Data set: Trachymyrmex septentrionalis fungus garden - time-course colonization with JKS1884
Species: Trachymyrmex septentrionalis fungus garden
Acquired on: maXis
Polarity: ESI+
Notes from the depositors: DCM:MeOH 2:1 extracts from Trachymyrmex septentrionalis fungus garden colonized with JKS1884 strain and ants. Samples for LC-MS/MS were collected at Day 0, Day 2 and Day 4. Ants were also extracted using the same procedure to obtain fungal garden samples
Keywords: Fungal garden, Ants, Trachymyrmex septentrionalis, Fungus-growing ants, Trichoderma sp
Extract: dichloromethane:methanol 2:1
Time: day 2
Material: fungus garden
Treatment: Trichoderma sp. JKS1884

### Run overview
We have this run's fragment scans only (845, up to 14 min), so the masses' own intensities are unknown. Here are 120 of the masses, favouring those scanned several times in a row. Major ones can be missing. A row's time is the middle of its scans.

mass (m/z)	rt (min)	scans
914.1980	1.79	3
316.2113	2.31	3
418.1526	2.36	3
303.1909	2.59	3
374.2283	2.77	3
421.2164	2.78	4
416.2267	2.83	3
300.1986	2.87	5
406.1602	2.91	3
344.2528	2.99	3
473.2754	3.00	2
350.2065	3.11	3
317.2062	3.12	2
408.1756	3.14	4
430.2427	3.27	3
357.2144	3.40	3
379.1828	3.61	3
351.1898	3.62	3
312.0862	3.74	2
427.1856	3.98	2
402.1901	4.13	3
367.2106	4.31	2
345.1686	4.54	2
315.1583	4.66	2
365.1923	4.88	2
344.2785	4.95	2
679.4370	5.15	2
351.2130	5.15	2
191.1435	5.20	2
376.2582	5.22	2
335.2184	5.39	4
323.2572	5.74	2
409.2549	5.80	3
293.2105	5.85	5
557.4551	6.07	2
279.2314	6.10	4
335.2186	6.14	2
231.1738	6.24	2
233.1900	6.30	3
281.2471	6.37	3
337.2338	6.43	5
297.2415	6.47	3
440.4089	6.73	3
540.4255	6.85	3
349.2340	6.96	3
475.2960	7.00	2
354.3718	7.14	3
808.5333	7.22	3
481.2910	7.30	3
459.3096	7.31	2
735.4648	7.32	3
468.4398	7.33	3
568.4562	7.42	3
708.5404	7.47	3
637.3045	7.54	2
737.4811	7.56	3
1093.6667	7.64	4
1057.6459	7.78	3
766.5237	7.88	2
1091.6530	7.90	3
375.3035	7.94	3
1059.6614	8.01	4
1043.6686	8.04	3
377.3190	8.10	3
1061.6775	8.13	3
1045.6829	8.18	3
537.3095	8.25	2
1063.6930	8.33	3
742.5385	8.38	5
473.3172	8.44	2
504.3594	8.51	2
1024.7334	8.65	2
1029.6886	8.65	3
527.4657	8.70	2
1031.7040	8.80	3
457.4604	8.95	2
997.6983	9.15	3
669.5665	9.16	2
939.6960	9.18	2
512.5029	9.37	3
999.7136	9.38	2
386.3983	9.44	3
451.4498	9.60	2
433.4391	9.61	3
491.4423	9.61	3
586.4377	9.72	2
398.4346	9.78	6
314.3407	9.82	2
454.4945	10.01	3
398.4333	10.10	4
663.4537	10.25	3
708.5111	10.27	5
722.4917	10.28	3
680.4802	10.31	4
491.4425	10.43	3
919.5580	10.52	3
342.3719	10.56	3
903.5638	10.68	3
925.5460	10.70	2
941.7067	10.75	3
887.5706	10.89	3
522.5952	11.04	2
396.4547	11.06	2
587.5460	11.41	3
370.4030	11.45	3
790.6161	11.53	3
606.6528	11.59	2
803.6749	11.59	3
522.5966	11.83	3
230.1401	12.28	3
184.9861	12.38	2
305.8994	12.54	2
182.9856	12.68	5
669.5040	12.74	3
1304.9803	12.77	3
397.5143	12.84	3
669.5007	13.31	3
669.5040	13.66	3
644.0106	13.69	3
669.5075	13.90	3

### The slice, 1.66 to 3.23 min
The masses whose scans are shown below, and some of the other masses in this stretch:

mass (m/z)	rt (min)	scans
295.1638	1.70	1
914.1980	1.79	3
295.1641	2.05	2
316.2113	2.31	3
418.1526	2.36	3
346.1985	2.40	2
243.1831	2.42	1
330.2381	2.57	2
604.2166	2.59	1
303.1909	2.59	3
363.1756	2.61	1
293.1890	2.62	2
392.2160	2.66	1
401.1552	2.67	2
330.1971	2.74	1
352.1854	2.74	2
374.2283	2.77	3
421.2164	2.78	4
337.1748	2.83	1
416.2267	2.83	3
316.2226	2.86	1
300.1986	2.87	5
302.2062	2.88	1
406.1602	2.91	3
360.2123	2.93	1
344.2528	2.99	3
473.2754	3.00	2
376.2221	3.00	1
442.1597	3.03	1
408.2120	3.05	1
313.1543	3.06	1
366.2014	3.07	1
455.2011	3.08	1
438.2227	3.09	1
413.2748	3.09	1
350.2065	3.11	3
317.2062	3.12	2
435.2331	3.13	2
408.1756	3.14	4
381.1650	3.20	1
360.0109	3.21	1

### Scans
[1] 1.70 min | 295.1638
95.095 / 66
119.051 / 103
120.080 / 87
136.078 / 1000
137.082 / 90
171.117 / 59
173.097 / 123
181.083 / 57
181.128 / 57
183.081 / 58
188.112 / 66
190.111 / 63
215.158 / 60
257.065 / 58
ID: The ion is C15H23N2O4+. This scan alone may not settle the call. Much of the strong signal is not assigned to this ion.

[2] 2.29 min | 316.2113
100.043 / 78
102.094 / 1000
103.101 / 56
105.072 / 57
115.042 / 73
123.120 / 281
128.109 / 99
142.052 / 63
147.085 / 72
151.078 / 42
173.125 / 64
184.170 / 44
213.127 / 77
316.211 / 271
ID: The ion is C16H30NO5+. This scan alone may not settle the call. Much of the strong signal is not assigned to this ion.

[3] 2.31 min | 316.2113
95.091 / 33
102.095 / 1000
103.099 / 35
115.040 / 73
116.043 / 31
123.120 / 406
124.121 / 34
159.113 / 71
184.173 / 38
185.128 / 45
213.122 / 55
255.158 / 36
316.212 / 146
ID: Ion formula probably C16H30NO5+. This scan alone may not settle the call. Much of the strong signal is not assigned to this ion.

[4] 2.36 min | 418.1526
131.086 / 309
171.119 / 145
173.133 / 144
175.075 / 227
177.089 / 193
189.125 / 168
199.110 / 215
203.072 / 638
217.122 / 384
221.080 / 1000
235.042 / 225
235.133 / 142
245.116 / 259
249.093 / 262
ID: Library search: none. Candidate ion formulas, none certain: C21H25ClN3O4+, score 0.10. Small ions: 173.133 C13H17+, 171.119 C13H15+, 131.086 C10H11+.

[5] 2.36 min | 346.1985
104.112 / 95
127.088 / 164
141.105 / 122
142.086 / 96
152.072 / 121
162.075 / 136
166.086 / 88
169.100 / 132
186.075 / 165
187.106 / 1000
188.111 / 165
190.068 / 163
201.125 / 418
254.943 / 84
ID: Ion formula probably C15H28N3O6+. This scan alone may not settle the call.

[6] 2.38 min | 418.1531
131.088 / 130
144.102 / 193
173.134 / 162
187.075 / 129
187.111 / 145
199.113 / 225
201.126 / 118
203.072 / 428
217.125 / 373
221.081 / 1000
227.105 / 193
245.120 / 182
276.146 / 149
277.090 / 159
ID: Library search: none. No formula scored well. Small ions: 173.134 C13H17+.

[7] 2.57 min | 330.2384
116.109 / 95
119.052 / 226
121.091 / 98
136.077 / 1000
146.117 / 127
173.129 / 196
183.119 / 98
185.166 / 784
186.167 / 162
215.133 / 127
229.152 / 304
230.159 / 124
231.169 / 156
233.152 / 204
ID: Ion formula probably C16H32N3O4+. This scan alone may not settle the call.
Peak assignments:
m/z 233.152 C10H21N2O4+ (loss of C6H11N)
m/z 215.133 C14H17NO+•
m/z 185.166 C10H21N2O+ (loss of C6H11NO3)
m/z 183.119 C14H15+
m/z 173.129 C8H17N2O2+ (loss of C8H15NO2)
m/z 136.077 C8H10NO+

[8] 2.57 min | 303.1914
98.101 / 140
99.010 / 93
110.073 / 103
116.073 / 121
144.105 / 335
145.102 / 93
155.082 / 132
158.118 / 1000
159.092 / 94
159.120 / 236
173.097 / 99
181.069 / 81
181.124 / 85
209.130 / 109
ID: Likely formula C14H26N2O5 ([M+H]+, ion C14H27N2O5+). This scan alone may not settle the call.
Peak assignments:
m/z 209.130 C11H17N2O2+
m/z 181.124 C11H17O2+ (loss of C3H10N2O3)
m/z 173.097 C12H13O+
m/z 159.092 C10H11N2+
m/z 158.118 C8H16NO2+ (loss of C6H11NO3)
m/z 155.082 C7H11N2O2+ (loss of C7H16O3)
m/z 145.102 C11H13+

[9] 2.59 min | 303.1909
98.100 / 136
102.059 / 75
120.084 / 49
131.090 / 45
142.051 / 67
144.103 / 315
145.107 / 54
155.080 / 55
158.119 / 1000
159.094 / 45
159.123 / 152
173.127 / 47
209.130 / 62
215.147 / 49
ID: Likely formula C14H26N2O5 ([M+H]+, ion C14H27N2O5+). Class: Carboxylic acids and derivatives.
Peak assignments:
m/z 209.130 C11H17N2O2+
m/z 158.119 C8H16NO2+ (loss of C6H11NO3)
m/z 144.103 C7H14NO2+ (loss of C7H13NO3)
m/z 142.051 C6H8NO3+ (loss of C8H19NO2)

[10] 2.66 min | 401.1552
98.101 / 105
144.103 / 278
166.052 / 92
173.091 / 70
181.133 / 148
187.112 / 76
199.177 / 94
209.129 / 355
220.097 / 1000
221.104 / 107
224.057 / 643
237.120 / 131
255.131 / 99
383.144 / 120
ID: Ion formula probably C17H25N2O9+.
Peak assignments:
m/z 224.057 C10H10NO5+ (loss of C7H15NO4)
m/z 221.104 C9H17O6+ (loss of C8H8N2O3)
m/z 220.097 C12H14NO3+ (loss of C5H11NO6)
m/z 209.129 C11H17N2O2+ (loss of C6H8O7)
m/z 187.112 C13H15O+
m/z 144.103 C7H14NO2+

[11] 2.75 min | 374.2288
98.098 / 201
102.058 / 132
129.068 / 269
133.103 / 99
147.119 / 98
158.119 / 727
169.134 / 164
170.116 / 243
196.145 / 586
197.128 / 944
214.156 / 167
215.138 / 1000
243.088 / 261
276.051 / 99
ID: Likely formula C17H31N3O6 ([M+H]+, ion C17H32N3O6+).
Peak assignments:
m/z 243.088 C11H15O6+ (loss of C6H17N3)
m/z 214.156 C10H20N3O2+ (loss of C7H12O4)
m/z 197.128 C10H17N2O2+ (loss of C7H15NO4)
m/z 196.145 C10H18N3O+ (loss of C7H14O5)
m/z 169.134 C9H17N2O+
m/z 158.119 C8H16NO2+
m/z 133.103 C10H13+
m/z 98.098 C6H12N+

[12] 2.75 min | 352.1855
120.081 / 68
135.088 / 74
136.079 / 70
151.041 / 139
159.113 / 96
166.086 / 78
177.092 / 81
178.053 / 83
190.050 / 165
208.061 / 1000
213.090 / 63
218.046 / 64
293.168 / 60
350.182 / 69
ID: Likely formula C17H25N3O5 ([M+H]+, ion C17H26N3O5+). This scan alone may not settle the call.
Peak assignments:
m/z 208.061 C10H10NO4+ (loss of C7H16N2O)
m/z 190.050 C10H8NO3+ (loss of C7H18N2O2)
m/z 177.092 C11H13O2+ (loss of C6H13N3O3)
m/z 159.113 C7H15N2O2+ (loss of C10H11NO3)
m/z 120.081 C8H10N+
Ranked candidates for C17H25N3O5 [M+H]+:
Ser-Val-Phe, CC(C)C(NC(=O)C(N)CO)C(=O)NC(Cc1ccccc1)C(=O)O 16%
Val-Ser-Phe, CC(C)C(N)C(=O)NC(CO)C(=O)NC(Cc1ccccc1)C(=O)O 8%
CC(C)C(NC(=O)C(O)CN)C(=O)NC(Cc1ccccc1)C(=O)O 4%
other 72%

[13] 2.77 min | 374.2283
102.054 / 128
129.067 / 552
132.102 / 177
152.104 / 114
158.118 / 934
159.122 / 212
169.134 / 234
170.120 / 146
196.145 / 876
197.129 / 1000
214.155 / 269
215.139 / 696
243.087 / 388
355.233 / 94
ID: Likely formula C17H31N3O6 ([M+H]+, ion C17H32N3O6+).
Peak assignments:
m/z 243.087 C11H15O6+ (loss of C6H17N3)
m/z 215.139 C10H19N2O3+ (loss of C7H13NO3)
m/z 214.155 C10H20N3O2+ (loss of C7H12O4)
m/z 197.129 C10H17N2O2+ (loss of C7H15NO4)
m/z 196.145 C10H18N3O+ (loss of C7H14O5)
m/z 169.134 C9H17N2O+
m/z 158.118 C8H16NO2+
m/z 152.104 C4H14N3O3+
m/z 132.102 C6H14NO2+
m/z 129.067 C5H9N2O2+

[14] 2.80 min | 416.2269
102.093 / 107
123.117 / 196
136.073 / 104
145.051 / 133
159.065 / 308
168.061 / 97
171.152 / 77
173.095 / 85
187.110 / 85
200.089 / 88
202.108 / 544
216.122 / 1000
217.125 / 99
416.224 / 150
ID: The ion is C20H34NO8+. This scan alone may not settle the call.

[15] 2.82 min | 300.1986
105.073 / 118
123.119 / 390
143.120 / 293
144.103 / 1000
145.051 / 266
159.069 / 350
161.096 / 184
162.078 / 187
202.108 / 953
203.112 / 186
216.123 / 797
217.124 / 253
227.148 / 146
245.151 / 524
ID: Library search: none. No formula scored well.

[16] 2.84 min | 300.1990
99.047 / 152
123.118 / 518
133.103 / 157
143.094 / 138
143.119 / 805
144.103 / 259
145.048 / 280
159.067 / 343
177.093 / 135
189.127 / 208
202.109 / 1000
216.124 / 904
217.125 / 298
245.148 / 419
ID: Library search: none. No formula scored well. Small ions: 123.118 C9H15+.

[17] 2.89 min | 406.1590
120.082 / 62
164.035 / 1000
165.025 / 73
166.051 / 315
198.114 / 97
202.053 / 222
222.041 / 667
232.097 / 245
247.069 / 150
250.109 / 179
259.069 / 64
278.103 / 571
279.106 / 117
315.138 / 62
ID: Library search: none. Candidate ion formulas, none certain: C19H24N3O7+, score 0.34. Small ions: 120.082 C8H10N+.

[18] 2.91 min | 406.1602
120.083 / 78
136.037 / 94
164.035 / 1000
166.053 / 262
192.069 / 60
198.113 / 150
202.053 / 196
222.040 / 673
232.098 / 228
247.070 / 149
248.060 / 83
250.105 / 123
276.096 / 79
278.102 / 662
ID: Ion formula probably C19H24N3O7+.
Peak assignments:
m/z 278.102 C14H16NO5+ (loss of C5H8N2O2)
m/z 250.105 C8H16N3O6+ (loss of C11H8O)
m/z 247.070 C9H13NO7+•
m/z 232.098 C13H14NO3+ (loss of C6H10N2O4)
m/z 222.040 C10H8NO5+ (loss of C9H16N2O2)
m/z 198.113 C10H16NO3+
m/z 166.053 C11H6N2+•
m/z 164.035 C8H6NO3+

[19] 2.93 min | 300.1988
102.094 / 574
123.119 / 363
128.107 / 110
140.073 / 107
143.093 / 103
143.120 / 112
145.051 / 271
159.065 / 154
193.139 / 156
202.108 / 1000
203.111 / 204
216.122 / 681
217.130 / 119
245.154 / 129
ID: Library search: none. No formula scored well.

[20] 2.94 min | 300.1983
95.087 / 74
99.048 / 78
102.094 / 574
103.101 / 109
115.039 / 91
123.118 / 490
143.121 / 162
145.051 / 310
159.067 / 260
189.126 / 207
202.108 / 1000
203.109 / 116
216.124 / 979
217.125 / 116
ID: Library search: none. No formula scored well. Small ions: 123.118 C9H15+, 95.087 C7H11+.

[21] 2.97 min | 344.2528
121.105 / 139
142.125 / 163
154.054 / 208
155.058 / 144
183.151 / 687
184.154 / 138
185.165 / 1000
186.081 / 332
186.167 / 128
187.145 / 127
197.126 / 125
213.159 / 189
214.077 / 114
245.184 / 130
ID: Likely formula C17H33N3O4 ([M+H]+, ion C17H34N3O4+). This scan alone may not settle the call.
Peak assignments:
m/z 187.145 C9H19N2O2+ (loss of C8H15NO2)
m/z 185.165 C10H21N2O+ (loss of C7H13NO3)
m/z 183.151 C10H19N2O+ (loss of C7H15NO3)
m/z 155.058 C7H9NO3+•
Ranked candidates for C17H33N3O4 [M+H]+:
Val-Ile-Ile, CCC(C)C(NC(=O)C(NC(=O)C(N)C(C)C)C(C)CC)C(=O)O 24%
Val-Leu-Ile, CCC(C)C(NC(=O)C(CC(C)C)NC(=O)C(N)C(C)C)C(=O)O 7%
Ile-Val-Ile, CCC(C)C(N)C(=O)NC(C(=O)NC(C(=O)O)C(C)CC)C(C)C 5%
Val-Ile-Leu, CCC(C)C(NC(=O)C(N)C(C)C)C(=O)NC(CC(C)C)C(=O)O 4%
other 60%

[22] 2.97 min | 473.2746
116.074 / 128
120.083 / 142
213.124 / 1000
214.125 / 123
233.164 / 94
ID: The ion is C25H37N4O5+. Class: Polypeptides.
Peak assignments:
m/z 213.124 C10H17N2O3+

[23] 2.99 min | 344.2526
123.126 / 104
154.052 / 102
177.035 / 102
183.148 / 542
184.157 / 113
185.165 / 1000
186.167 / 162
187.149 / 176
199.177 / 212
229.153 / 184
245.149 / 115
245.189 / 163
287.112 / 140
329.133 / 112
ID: Likely formula C17H33N3O4 ([M+H]+, ion C17H34N3O4+).

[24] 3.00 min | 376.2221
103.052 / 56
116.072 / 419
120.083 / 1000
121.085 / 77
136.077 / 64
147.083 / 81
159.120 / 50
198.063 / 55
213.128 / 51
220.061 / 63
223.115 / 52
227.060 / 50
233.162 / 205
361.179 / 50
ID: Ion formula probably C20H30N3O4+. This scan alone may not settle the call. Much of the strong signal is not assigned to this ion.

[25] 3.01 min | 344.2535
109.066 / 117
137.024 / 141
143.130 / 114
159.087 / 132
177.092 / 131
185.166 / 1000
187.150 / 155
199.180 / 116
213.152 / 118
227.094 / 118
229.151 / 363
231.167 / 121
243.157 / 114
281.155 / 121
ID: Ion formula probably C17H34N3O4+. This scan alone may not settle the call.
Peak assignments:
m/z 213.152 C15H19N+•
m/z 187.150 C14H19+
m/z 185.166 C10H21N2O+ (loss of C7H13NO3)
m/z 177.092 C11H13O2+
m/z 137.024 C7H5O3+
m/z 109.066 C7H9O+
Ranked candidates for C17H33N3O4 [M+H]+:
Val-Ile-Ile, CCC(C)C(NC(=O)C(NC(=O)C(N)C(C)C)C(C)CC)C(=O)O 7%
Ile-Val-Ile, CCC(C)C(N)C(=O)NC(C(=O)NC(C(=O)O)C(C)CC)C(C)C 6%
Leu-Val-Leu, CC(C)CC(N)C(=O)NC(C(=O)NC(CC(C)C)C(=O)O)C(C)C 4%
Ile-Val-Leu, CCC(C)C(N)C(=O)NC(C(=O)NC(CC(C)C)C(=O)O)C(C)C 3%
Val-Ile-Leu, CCC(C)C(NC(=O)C(N)C(C)C)C(=O)NC(CC(C)C)C(=O)O 3%
other 77%

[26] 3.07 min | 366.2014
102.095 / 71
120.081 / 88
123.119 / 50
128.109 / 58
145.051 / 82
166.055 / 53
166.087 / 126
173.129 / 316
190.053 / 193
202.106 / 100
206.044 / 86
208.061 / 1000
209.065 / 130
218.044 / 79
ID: Likely formula C18H27N3O5 ([M+H]+, ion C18H28N3O5+). Class: Polypeptides.
Peak assignments:
m/z 208.061 C10H10NO4+ (loss of C8H18N2O)
m/z 173.129 C8H17N2O2+ (loss of C10H11NO3)
m/z 166.087 C9H12NO2+
m/z 145.051 C6H9O4+
m/z 120.081 C8H10N+
Ranked candidates for C18H27N3O5 [M+H]+:
Leu-Ser-Phe, CC(C)CC(N)C(=O)NC(CO)C(=O)NC(Cc1ccccc1)C(=O)O 5%
Ser-Leu-Phe, CC(C)CC(NC(=O)C(N)CO)C(=O)NC(Cc1ccccc1)C(=O)O 4%
Val-Thr-Phe, CC(C)C(N)C(=O)NC(C(=O)NC(Cc1ccccc1)C(=O)O)C(C)O 3%
other 88%

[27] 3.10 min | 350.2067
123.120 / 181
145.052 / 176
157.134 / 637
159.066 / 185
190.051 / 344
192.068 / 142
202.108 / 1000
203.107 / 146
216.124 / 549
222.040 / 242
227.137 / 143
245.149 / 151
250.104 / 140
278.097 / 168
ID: Ion formula probably C18H28N3O4+. This scan alone may not settle the call.
Peak assignments:
m/z 245.149 C11H21N2O4+ (loss of C7H7N)
m/z 216.124 C10H18NO4+ (loss of C8H10N2)
m/z 202.108 C9H16NO4+ (loss of C9H12N2)
m/z 192.068 C10H10NO3+ (loss of C8H18N2O)
m/z 190.051 C10H8NO3+ (loss of C8H20N2O)
m/z 159.066 C7H11O4+ (loss of C11H17N3)
m/z 157.134 C8H17N2O+ (loss of C10H11NO3)
Ranked candidates for C18H27N3O4 [M+H]+:
Ala-Phe-Leu, CC(C)CC(NC(=O)C(Cc1ccccc1)NC(=O)C(C)N)C(=O)O 9%
Ala-Phe-Ile, CCC(C)C(NC(=O)C(Cc1ccccc1)NC(=O)C(C)N)C(=O)O 5%
other 86%

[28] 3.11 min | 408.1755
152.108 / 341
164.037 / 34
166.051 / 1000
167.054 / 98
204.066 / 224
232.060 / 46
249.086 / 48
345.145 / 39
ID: Ion formula probably C19H26N3O7+.
Peak assignments:
m/z 204.066 C11H10NO3+
m/z 166.051 C8H8NO3+
m/z 152.108 C9H14NO+

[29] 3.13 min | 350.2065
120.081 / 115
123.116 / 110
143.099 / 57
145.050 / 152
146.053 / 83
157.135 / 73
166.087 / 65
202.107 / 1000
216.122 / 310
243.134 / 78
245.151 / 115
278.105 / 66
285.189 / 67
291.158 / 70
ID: Ion formula probably C18H28N3O4+. This scan alone may not settle the call.
Peak assignments:
m/z 245.151 C11H21N2O4+ (loss of C7H7N)
m/z 243.134 C11H19N2O4+ (loss of C7H9N)
m/z 202.107 C9H16NO4+ (loss of C9H12N2)
m/z 166.087 C9H12NO2+ (loss of C9H16N2O2)
m/z 157.135 C8H17N2O+ (loss of C10H11NO3)
m/z 145.050 C6H9O4+
m/z 120.081 C8H10N+
Ranked candidates for C18H27N3O4 [M+H]+:
Ala-Phe-Leu, CC(C)CC(NC(=O)C(Cc1ccccc1)NC(=O)C(C)N)C(=O)O 9%
Ala-Phe-Ile, CCC(C)C(NC(=O)C(Cc1ccccc1)NC(=O)C(C)N)C(=O)O 5%
other 86%

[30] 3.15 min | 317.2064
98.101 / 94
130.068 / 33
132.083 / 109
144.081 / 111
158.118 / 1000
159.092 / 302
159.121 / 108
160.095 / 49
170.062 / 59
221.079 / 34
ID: Likely formula C15H28N2O5 ([M+H]+, ion C15H29N2O5+). Class: Carboxylic acids and derivatives.
Peak assignments:
m/z 170.062 C11H8NO+
m/z 159.092 C10H11N2+
m/z 158.118 C8H16NO2+ (loss of C7H13NO3)
m/z 144.081 C10H10N+

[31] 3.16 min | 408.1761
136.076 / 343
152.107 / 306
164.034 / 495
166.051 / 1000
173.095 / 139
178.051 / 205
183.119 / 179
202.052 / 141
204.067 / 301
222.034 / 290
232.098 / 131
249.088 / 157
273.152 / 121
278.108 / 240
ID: Likely formula C19H25N3O7 ([M+H]+, ion C19H26N3O7+). Class: Carboxylic acids and derivatives. This scan alone may not settle the call.
Peak assignments:
m/z 273.152 C17H21O3+ (loss of C2H5N3O4)
m/z 249.088 C12H13N2O4+ (loss of C7H13NO3)
m/z 232.098 C13H14NO3+ (loss of C6H12N2O4)
m/z 204.067 C11H10NO3+
m/z 202.052 C11H8NO3+
m/z 183.119 C14H15+
m/z 178.051 C9H8NO3+
m/z 173.095 C10H11N3+•
m/z 166.051 C8H8NO3+
m/z 164.034 C8H6NO3+
m/z 152.107 C9H14NO+
m/z 136.076 C8H10NO+

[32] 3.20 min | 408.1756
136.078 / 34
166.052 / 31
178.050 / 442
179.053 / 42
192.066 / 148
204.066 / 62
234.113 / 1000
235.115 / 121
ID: Likely formula C19H25N3O7 ([M+H]+, ion C19H26N3O7+). Class: Carboxylic acids and derivatives.
Peak assignments:
m/z 234.113 C13H16NO3+ (loss of C6H10N2O4)
m/z 204.066 C11H10NO3+
m/z 192.066 C10H10NO3+
m/z 178.050 C9H8NO3+
Ranked candidates for C19H25N3O7 [M+H]+:
CC(C)CC(C(=O)NC(CCC(N)=O)C(=O)O)N1Cc2c(O)cc(O)cc2C1=O (in silico) 12%
CCC(C)C(C(=O)NC(CCC(N)=O)C(=O)O)N1Cc2c(O)cc(O)cc2C1=O (in silico) 3%
other 85%

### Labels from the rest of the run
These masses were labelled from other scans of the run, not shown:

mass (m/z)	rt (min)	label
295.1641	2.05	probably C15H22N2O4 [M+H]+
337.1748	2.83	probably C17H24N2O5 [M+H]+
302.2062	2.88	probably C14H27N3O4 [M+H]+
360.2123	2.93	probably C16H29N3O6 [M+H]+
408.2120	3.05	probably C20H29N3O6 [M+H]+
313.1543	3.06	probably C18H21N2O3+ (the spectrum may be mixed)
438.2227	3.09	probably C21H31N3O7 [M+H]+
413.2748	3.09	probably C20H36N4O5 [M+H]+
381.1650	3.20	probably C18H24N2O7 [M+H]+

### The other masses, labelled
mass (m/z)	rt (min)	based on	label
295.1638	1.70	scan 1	probably C15H23N2O4+ (the spectrum may be mixed)
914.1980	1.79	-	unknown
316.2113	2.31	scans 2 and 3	probably C16H30NO5+ (the spectrum may be mixed)
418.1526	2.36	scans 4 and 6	unknown
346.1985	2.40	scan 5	tentatively C15H28N3O6+
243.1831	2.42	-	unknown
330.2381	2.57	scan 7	tentatively C16H32N3O4+
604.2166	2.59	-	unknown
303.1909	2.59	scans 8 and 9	probably C14H26N2O5 [M+H]+
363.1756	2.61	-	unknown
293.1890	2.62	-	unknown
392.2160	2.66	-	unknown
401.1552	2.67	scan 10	tentatively C17H25N2O9+
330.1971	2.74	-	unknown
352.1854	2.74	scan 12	probably C17H25N3O5 [M+H]+
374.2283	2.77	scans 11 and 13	probably C17H31N3O6 [M+H]+
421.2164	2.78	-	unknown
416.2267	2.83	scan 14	probably C20H34NO8+
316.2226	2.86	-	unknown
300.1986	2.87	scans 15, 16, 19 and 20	unknown
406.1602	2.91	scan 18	tentatively C19H24N3O7+
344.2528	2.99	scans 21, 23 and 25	probably C17H33N3O4 [M+H]+
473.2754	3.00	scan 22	C25H37N4O5+
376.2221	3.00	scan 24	tentatively C20H30N3O4+ (the spectrum may be mixed)
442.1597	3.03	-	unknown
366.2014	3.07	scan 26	probably C18H27N3O5 [M+H]+
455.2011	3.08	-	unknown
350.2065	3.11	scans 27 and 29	tentatively C18H28N3O4+
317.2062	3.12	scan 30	probably C15H28N2O5 [M+H]+
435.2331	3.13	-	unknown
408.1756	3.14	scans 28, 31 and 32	probably C19H25N3O7 [M+H]+
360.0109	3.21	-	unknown